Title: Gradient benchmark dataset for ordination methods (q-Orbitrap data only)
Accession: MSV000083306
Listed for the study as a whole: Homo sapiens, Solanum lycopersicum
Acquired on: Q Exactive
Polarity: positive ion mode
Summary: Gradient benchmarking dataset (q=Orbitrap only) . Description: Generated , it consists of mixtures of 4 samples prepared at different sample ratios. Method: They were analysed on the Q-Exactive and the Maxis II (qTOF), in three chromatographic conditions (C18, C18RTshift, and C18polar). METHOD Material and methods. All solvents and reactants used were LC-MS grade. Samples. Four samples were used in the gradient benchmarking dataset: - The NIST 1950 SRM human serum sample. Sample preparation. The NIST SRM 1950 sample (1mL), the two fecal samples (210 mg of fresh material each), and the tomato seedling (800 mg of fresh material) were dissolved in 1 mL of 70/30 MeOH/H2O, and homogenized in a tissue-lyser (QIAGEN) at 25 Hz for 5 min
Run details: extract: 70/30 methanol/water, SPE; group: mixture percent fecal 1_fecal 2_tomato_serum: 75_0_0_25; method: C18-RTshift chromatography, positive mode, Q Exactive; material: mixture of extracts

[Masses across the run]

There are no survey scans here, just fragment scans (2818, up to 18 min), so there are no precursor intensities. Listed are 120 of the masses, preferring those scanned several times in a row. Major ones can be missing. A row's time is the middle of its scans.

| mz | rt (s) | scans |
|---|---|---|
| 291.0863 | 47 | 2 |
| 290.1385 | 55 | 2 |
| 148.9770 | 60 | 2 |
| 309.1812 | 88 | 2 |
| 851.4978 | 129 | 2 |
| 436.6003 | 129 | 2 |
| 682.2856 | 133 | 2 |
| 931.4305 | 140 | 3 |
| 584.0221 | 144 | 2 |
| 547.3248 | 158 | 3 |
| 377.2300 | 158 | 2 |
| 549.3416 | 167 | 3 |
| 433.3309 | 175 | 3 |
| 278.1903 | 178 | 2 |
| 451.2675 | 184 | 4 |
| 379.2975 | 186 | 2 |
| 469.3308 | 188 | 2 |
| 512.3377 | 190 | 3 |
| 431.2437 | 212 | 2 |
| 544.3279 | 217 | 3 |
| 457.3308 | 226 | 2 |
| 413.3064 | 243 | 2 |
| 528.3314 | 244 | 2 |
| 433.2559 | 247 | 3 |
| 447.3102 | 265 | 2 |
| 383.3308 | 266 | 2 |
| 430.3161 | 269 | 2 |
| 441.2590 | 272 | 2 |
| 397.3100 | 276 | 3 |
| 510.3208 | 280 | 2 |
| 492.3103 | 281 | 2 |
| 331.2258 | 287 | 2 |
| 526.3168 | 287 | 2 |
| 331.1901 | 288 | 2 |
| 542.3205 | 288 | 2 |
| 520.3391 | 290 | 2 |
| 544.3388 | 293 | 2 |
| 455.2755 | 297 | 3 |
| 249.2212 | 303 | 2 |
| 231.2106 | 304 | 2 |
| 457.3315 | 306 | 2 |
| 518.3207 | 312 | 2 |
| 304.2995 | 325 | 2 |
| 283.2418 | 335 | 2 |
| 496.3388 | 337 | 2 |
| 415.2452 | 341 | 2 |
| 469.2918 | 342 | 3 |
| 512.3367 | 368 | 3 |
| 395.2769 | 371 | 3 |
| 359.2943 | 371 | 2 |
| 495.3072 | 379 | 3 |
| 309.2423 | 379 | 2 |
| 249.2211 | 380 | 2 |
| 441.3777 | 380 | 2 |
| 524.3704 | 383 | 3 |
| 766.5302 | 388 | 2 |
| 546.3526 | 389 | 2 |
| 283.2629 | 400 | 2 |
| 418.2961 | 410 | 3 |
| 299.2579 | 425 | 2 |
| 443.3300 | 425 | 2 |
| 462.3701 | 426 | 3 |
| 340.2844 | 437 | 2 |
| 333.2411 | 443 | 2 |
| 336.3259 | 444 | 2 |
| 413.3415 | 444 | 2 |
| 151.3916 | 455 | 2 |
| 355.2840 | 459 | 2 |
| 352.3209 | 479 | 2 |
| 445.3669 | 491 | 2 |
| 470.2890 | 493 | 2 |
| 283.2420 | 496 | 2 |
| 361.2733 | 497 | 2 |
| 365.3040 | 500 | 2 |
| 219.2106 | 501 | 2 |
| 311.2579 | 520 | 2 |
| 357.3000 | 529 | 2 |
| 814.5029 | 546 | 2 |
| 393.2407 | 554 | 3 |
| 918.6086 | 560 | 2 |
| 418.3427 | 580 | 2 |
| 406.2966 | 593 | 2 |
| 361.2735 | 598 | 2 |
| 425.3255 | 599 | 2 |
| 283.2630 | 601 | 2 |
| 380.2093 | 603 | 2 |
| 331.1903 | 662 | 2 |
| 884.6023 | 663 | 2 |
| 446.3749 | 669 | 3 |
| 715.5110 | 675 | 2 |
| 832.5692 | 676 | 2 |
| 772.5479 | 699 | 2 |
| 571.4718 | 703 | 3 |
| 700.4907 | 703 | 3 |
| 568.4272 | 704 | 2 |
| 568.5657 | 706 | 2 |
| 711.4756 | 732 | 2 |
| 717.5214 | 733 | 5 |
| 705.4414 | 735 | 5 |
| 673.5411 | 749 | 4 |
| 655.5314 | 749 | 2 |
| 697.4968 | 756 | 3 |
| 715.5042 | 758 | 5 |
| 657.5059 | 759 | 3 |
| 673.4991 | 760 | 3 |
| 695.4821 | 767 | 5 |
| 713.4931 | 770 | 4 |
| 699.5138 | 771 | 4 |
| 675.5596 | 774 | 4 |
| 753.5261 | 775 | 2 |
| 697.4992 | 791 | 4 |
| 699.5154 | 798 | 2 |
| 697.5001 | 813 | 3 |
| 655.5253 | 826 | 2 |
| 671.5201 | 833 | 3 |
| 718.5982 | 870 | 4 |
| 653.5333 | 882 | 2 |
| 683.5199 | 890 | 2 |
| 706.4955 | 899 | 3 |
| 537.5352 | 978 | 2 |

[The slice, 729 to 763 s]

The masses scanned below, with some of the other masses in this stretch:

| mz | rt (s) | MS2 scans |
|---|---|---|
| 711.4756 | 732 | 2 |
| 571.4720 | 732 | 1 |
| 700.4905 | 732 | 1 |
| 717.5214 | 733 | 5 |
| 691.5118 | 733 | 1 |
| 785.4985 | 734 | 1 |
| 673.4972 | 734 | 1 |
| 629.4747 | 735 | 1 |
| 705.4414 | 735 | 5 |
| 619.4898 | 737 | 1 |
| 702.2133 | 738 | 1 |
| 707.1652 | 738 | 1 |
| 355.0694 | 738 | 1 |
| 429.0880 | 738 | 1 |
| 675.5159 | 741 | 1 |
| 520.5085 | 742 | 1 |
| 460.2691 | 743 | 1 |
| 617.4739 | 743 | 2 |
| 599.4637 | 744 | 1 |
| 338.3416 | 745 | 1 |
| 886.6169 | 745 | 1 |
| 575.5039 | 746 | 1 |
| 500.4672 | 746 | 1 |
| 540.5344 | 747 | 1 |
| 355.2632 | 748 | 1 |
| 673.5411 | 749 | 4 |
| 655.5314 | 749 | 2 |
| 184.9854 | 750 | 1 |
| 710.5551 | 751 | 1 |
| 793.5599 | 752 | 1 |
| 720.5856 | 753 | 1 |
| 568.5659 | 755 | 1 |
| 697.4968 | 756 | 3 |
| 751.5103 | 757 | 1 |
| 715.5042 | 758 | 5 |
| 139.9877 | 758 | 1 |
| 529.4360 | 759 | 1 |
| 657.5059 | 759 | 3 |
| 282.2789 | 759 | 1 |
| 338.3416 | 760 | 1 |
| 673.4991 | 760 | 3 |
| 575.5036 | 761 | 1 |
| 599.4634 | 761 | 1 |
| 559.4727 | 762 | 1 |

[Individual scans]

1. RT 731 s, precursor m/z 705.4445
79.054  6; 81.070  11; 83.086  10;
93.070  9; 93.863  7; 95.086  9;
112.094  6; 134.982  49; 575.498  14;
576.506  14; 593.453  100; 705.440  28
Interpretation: Ion C38H67NaO8P+, likely [M+Na]+ of C38H67O8P; structure open. Class: Glycerophospholipids.
Annotated peaks: 705.440 C38H67NaO8P+ precursor | 134.982 CH5NaO4P+ | 95.086 C7H11+ | 93.070 C7H9+ | 83.086 C6H11+ | 81.070 C6H9+ | 79.054 C6H7+
Ranked candidates for C38H67O8P [M+Na]+: 23% CCC=CCC=CCC=CCCCCCCCC(=O)OC(COC(=O)CCCCCCCC=CCCCCCC)COP(=O)(O)OC | 15% CCC=CCC=CCC=CCC=CCCC(=O)OC(COC(=O)CCCCCCCCCCCCCCCCC)COP(=O)(O)OC | 10% CCC=CCC=CCC=CCCCCCCCCCC(=O)OC(COC(=O)CCCCCCCC=CCCCC)COP(=O)(O)OC | 5% CCCCC=CCC=CCCCCCCCC(=O)OCC(COP(=O)(O)OC)OC(=O)CCCCCCCC=CCC=CCCCC | 47% something else

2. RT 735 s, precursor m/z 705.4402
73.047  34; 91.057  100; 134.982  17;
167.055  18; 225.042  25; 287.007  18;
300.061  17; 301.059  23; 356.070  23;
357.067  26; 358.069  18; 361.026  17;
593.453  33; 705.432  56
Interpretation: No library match. Formula: undetermined.

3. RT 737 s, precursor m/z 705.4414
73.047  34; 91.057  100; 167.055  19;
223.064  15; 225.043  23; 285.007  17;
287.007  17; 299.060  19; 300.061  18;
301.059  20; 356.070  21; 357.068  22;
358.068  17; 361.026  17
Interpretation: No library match. Formula: undetermined.

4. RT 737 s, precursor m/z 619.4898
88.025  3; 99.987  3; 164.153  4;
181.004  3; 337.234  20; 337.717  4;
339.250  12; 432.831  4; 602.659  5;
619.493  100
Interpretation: Tentative composition C36H68NaO6+.
Annotated peaks: 619.493 C36H68NaO6+ precursor | 339.250 C18H36NaO4+ | 337.234 C18H34NaO4+

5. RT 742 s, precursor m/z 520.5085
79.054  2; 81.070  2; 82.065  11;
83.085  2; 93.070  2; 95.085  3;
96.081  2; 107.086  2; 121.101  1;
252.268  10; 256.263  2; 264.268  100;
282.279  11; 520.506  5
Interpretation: Fragments are those of a ceramide. Mass fits Cer 18:1;O2/16:0, C34H67NO3, as [M+H-H2O]+. Double-bond positions are not determined.
Annotated peaks: 520.506 C34H66NO2+ precursor | 282.279 C18H36NO+ | 264.268 C18H34N+ | 252.268 C17H34N+ | 82.065 C5H8N+

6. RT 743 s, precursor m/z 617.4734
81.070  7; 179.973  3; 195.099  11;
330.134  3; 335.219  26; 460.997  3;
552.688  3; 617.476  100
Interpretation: Tentative composition C36H66NaO6+. This scan alone may not settle the call.
Annotated peaks: 617.476 C36H66NaO6+ precursor | 335.219 C18H32NaO4+ | 195.099 C9H16NaO3+ | 81.070 C6H9+

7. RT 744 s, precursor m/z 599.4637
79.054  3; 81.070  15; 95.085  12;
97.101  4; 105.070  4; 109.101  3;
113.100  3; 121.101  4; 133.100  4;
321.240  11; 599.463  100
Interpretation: Tentative composition C36H64NaO5+.
Annotated peaks: 599.463 C36H64NaO5+ precursor | 321.240 C18H34NaO3+ | 109.101 C8H13+ | 105.070 C8H9+ | 97.101 C7H13+ | 95.085 C7H11+ | 81.070 C6H9+ | 79.054 C6H7+

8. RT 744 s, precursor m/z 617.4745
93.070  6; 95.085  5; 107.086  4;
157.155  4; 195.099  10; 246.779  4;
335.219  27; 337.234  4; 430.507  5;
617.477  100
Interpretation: Tentative composition C36H66NaO6+.
Annotated peaks: 617.477 C36H66NaO6+ precursor | 337.234 C18H34NaO4+ | 335.219 C18H32NaO4+ | 195.099 C9H16NaO3+ | 107.086 C8H11+ | 95.085 C7H11+ | 93.070 C7H9+

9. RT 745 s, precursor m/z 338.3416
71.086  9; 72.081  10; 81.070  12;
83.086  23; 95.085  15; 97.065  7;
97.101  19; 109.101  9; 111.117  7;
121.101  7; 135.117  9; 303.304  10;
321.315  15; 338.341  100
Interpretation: Ion C22H44NO+, likely [M+H]+ of C22H43NO; structure open. Class: Fatty Acyls.
Annotated peaks: 338.341 C22H44NO+ precursor | 321.315 C22H41O+ loss of NH3 | 303.304 C22H39+ loss of H2O + NH3 | 111.117 C8H15+ | 109.101 C8H13+ | 97.101 C7H13+ | 97.065 C6H9O+ | 95.085 C7H11+ | 83.086 C6H11+ | 81.070 C6H9+ | 72.081 C4H10N+ | 71.086 C5H11+

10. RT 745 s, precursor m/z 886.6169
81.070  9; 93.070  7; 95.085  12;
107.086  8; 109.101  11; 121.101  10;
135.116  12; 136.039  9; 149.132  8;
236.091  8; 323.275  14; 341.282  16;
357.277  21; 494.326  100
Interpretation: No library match. Formula: undetermined. Low-mass fragments fit 149.132 C11H17+, 109.101 C8H13+, 107.086 C8H11+, 95.085 C7H11+, 93.070 C7H9+, 81.070 C6H9+.

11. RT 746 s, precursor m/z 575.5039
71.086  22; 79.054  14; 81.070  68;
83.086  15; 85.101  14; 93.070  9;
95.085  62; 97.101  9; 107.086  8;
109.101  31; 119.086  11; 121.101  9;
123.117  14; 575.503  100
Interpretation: Tentative composition C37H67O4+. The call may need more than this one scan.
Annotated peaks: 575.503 C37H67O4+ precursor | 119.086 C9H11+ | 109.101 C8H13+ | 107.086 C8H11+ | 97.101 C7H13+ | 95.085 C7H11+ | 93.070 C7H9+ | 85.101 C6H13+ | 83.086 C6H11+ | 81.070 C6H9+ | 79.054 C6H7+ | 71.086 C5H11+

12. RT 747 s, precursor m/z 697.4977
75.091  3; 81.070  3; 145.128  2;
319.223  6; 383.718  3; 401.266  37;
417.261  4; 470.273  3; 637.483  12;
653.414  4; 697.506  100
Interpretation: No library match. Formula: undetermined. Low-mass fragments fit 81.070 C6H9+, 75.091 C3H11N2+.

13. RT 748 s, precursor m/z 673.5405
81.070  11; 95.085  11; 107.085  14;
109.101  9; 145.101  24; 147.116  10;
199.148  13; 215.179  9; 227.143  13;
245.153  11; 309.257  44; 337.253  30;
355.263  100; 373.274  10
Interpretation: Ion C42H73O6+, likely [M+H]+ of C42H72O6; structure open. Class: Steroids and steroid derivatives.
Annotated peaks: 373.274 C24H37O3+ | 355.263 C24H35O2+ | 337.253 C24H33O+ | 309.257 C23H33+ | 245.153 C16H21O2+ | 227.143 C16H19O+ | 215.179 C16H23+ | 199.148 C15H19+ | 147.116 C11H15+ | 145.101 C11H13+ | 109.101 C8H13+ | 107.085 C8H11+ | 95.085 C7H11+ | 81.070 C6H9+
Ranked candidates for C42H72O6 [M+H]+: 9% CCCCCCC(O)CCCCCCCCCCC(=O)OC1CCC2(C)C(CCC3C2CC(=O)C2(C)C(C(C)CCC(=O)O)CCC32)C1 (in silico) | 3% CCCCCCCCC=CCCCCCCCC(=O)OC1CCC2(C)C(C1)CC(O)C1C2CC(O)C2(C)C(C(C)CCC(=O)O)CCC12 | 88% something else

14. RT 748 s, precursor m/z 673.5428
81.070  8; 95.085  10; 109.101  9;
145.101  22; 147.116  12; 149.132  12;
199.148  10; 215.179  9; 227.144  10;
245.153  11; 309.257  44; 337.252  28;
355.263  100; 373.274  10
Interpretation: Ion C42H73O6+, likely [M+H]+ of C42H72O6; structure open. Class: Steroids and steroid derivatives.
Annotated peaks: 373.274 C24H37O3+ | 355.263 C24H35O2+ | 337.252 C24H33O+ | 309.257 C23H33+ | 245.153 C16H21O2+ | 227.144 C16H19O+ | 215.179 C16H23+ | 199.148 C15H19+ | 149.132 C11H17+ | 147.116 C11H15+ | 145.101 C11H13+ | 109.101 C8H13+ | 95.085 C7H11+ | 81.070 C6H9+
Ranked candidates for C42H72O6 [M+H]+: 9% CCCCCCC(O)CCCCCCCCCCC(=O)OC1CCC2(C)C(CCC3C2CC(=O)C2(C)C(C(C)CCC(=O)O)CCC32)C1 (in silico) | 3% CCCCCCCCC=CCCCCCCCC(=O)OC1CCC2(C)C(C1)CC(O)C1C2CC(O)C2(C)C(C(C)CCC(=O)O)CCC12 | 88% something else

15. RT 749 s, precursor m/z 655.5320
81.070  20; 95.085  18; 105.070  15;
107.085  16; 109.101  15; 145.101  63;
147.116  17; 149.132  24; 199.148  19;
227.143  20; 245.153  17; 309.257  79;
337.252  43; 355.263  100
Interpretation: Ion C42H71O5+, likely [M+H]+ of C42H70O5; structure open. Class: Steroids and steroid derivatives.
Annotated peaks: 355.263 C24H35O2+ | 337.252 C24H33O+ | 309.257 C23H33+ | 245.153 C16H21O2+ | 227.143 C16H19O+ | 199.148 C15H19+ | 149.132 C11H17+ | 147.116 C11H15+ | 145.101 C11H13+ | 109.101 C8H13+ | 107.085 C8H11+ | 105.070 C8H9+ | 95.085 C7H11+ | 81.070 C6H9+
Ranked candidates for C42H70O5 [M+H]+: 15% 12-keto lithocholic acid-oleic acid, CCCCCCCCC=CCCCCCCCC(=O)OC1CCC2(C)C(CCC3C2CC(=O)C2(C)C(C(C)CCC(=O)O)CCC32)C1 (in silico) | 85% something else

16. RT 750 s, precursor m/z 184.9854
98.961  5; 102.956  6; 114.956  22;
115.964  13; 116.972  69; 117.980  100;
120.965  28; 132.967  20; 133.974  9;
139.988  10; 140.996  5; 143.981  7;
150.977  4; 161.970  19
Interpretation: Reads as inorganic or metal-containing ion.

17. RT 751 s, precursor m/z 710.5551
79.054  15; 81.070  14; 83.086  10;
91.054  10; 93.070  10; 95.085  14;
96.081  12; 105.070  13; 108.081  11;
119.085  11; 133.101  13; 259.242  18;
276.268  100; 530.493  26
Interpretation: The ion is C41H76NO8+. Class: Sphingolipids.
Annotated peaks: 530.493 C35H64NO2+ | 276.268 C19H34N+ | 259.242 C19H31+ | 119.085 C9H11+ | 108.081 C7H10N+ | 105.070 C8H9+ | 96.081 C6H10N+ | 95.085 C7H11+ | 93.070 C7H9+ | 91.054 C7H7+ | 83.086 C6H11+ | 81.070 C6H9+ | 79.054 C6H7+

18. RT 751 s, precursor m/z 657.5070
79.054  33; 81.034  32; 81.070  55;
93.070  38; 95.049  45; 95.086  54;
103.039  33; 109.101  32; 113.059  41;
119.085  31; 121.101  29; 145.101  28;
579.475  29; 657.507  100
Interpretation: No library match. Tentative formulas, best first: C41H69O6+ 0.78. The first would be C41H68O6 as [M+H]+. If C41H69O6+: assigned ions: 579.475 C39H63O3+, 145.101 C11H13+, 119.085 C9H11+, 113.059 C6H9O2+, 109.101 C8H13+, 103.039 C4H7O3+, 95.086 C7H11+, 95.049 C6H7O+, 93.070 C7H9+, 81.070 C6H9+, 81.034 C5H5O+, 79.054 C6H7+.

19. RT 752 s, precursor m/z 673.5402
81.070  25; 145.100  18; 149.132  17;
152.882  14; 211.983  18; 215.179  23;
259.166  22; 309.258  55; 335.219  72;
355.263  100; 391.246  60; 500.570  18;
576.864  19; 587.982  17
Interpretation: The ion is C42H73O6+.

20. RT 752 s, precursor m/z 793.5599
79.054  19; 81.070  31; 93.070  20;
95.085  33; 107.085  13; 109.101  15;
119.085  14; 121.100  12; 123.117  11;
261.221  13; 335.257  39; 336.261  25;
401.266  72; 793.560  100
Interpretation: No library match. Formula: undetermined. Low-mass fragments fit 119.085 C9H11+, 109.101 C8H13+, 107.085 C8H11+, 95.085 C7H11+, 93.070 C7H9+, 81.070 C6H9+, 79.054 C6H7+.

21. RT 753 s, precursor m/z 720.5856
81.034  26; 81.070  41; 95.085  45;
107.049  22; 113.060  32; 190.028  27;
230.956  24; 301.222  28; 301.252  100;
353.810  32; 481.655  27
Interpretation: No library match. Formula: undetermined. Low-mass fragments fit 113.060 C6H9O2+, 107.049 C7H7O+, 95.085 C7H11+, 81.070 C6H9+, 81.034 C5H5O+.

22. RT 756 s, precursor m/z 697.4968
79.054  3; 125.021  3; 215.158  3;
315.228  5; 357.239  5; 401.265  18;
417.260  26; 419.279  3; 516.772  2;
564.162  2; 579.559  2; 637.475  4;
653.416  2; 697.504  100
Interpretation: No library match. Formula: undetermined. Mass differences fit C2H4O2 to 637.475. Low-mass fragments fit 79.054 C6H7+.

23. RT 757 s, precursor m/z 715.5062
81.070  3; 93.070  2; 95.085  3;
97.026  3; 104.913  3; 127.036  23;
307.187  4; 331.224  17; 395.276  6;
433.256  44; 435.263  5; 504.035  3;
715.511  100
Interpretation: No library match. Formula: undetermined. Low-mass fragments fit 95.085 C7H11+, 81.070 C6H9+.

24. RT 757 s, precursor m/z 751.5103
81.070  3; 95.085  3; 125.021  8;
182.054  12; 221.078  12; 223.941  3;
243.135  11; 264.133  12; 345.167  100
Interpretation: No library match. Tentative formulas, best first: C44H72NaO8+ 0.18.

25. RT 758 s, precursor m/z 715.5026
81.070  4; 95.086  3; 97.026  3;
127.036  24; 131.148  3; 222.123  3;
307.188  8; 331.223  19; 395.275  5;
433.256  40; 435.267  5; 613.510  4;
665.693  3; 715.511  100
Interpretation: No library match. Formula: undetermined. Low-mass fragments fit 95.086 C7H11+, 81.070 C6H9+.

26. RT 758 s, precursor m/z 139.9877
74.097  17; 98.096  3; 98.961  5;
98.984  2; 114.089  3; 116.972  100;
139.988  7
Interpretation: Reads as inorganic or metal-containing ion. This scan alone may not settle the call.

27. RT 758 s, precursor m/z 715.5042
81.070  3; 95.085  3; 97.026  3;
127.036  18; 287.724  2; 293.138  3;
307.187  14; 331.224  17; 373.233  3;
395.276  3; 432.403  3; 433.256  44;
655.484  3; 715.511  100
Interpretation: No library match. Formula: undetermined. Low-mass fragments fit 95.085 C7H11+, 81.070 C6H9+.

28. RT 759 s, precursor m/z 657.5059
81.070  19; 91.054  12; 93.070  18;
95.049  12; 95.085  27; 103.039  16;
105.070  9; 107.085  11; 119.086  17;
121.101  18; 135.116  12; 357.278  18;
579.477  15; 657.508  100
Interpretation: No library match. Tentative formulas, best first: C39H70NaO6+ 0.17. Low-mass fragments fit 119.086 C9H11+, 107.085 C8H11+, 105.070 C8H9+, 103.039 C4H7O3+, 95.085 C7H11+, 95.049 C6H7O+, 93.070 C7H9+, 91.054 C7H7+, 81.070 C6H9+. Possible markers: 91.054 (benzyl or tropylium).

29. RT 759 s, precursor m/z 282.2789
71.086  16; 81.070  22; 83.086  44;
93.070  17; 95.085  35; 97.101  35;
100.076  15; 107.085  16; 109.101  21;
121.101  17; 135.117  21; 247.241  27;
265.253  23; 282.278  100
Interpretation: A weak lead: FA 18:1 amide, C18H35NO, [M+H]+.
Annotated peaks: 282.278 C18H36NO+ precursor | 265.253 C18H33O+ loss of NH3 | 247.241 C18H31+ loss of H2O + NH3 | 109.101 C8H13+ | 107.085 C8H11+ | 100.076 C5H10NO+ | 97.101 C7H13+ | 95.085 C7H11+ | 93.070 C7H9+ | 83.086 C6H11+ | 81.070 C6H9+ | 71.086 C5H11+

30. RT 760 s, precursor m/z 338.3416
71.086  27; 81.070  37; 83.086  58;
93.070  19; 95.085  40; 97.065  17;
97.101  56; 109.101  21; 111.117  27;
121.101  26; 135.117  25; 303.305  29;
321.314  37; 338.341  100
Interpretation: Ion C22H44NO+, likely [M+H]+ of C22H43NO; structure open. Class: Fatty Acyls.
Annotated peaks: 338.341 C22H44NO+ precursor | 321.314 C22H41O+ loss of NH3 | 303.305 C22H39+ loss of H2O + NH3 | 111.117 C8H15+ | 109.101 C8H13+ | 97.101 C7H13+ | 97.065 C6H9O+ | 95.085 C7H11+ | 93.070 C7H9+ | 83.086 C6H11+ | 81.070 C6H9+ | 71.086 C5H11+

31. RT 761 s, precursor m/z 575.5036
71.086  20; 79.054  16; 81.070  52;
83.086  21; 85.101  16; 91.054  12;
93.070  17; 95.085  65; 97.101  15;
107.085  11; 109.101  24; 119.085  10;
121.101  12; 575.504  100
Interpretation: Tentative composition C37H67O4+. The call may need more than this one scan.
Annotated peaks: 575.504 C37H67O4+ precursor | 119.085 C9H11+ | 109.101 C8H13+ | 107.085 C8H11+ | 97.101 C7H13+ | 95.085 C7H11+ | 93.070 C7H9+ | 91.054 C7H7+ | 85.101 C6H13+ | 83.086 C6H11+ | 81.070 C6H9+ | 79.054 C6H7+ | 71.086 C5H11+

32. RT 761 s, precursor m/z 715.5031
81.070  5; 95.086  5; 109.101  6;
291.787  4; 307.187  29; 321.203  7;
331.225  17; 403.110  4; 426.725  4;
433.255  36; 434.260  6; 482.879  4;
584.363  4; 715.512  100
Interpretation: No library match. Formula: undetermined. Low-mass fragments fit 109.101 C8H13+, 95.086 C7H11+, 81.070 C6H9+.

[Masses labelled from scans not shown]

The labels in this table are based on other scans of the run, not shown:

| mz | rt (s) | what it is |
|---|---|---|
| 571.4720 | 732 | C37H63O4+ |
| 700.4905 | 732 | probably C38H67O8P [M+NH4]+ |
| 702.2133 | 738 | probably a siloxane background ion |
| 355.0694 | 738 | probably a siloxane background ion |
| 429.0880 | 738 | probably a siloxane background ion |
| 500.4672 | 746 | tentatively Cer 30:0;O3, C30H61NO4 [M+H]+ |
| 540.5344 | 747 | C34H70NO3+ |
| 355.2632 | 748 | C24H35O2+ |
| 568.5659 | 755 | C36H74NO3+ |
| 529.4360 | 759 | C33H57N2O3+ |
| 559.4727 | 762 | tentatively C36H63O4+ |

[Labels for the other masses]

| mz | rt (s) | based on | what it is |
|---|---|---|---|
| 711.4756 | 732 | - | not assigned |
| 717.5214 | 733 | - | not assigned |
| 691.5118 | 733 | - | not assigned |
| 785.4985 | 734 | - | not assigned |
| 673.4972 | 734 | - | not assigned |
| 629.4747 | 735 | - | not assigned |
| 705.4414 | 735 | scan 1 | probably C38H67O8P [M+Na]+ |
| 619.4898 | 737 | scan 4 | tentatively C36H68NaO6+ |
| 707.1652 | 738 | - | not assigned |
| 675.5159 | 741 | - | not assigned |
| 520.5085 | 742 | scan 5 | Cer 18:1;O2/16:0, C34H67NO3 [M+H-H2O]+ |
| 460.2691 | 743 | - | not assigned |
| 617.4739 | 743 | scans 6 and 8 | tentatively C36H66NaO6+ |
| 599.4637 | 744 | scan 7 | tentatively C36H64NaO5+ |
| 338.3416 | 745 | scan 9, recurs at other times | probably C22H43NO [M+H]+ (perhaps background, or a peak's tail) |
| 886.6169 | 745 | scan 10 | not assigned |
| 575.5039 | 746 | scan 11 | tentatively C37H67O4+ |
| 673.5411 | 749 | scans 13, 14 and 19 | probably C42H72O6 [M+H]+ |
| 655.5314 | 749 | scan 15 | probably C42H70O5 [M+H]+ |
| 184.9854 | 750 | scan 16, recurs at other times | probably an inorganic or metal-containing ion (perhaps background, or a peak's tail) |
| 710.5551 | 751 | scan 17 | C41H76NO8+ |
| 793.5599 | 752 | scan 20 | not assigned |
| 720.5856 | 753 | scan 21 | not assigned |
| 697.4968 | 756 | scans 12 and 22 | not assigned |
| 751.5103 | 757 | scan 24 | not assigned |
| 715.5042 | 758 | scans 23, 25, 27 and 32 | not assigned |
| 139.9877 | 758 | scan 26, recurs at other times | probably an inorganic or metal-containing ion (perhaps background, or a peak's tail) |
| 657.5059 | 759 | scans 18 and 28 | not assigned |
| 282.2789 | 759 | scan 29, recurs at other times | tentatively FA 18:1 amide, C18H35NO [M+H]+, usually a lab contaminant (perhaps background, or a peak's tail) |
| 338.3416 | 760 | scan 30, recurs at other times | probably C22H43NO [M+H]+ (perhaps background, or a peak's tail) |
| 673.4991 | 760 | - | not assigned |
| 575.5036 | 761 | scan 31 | tentatively C37H67O4+ |
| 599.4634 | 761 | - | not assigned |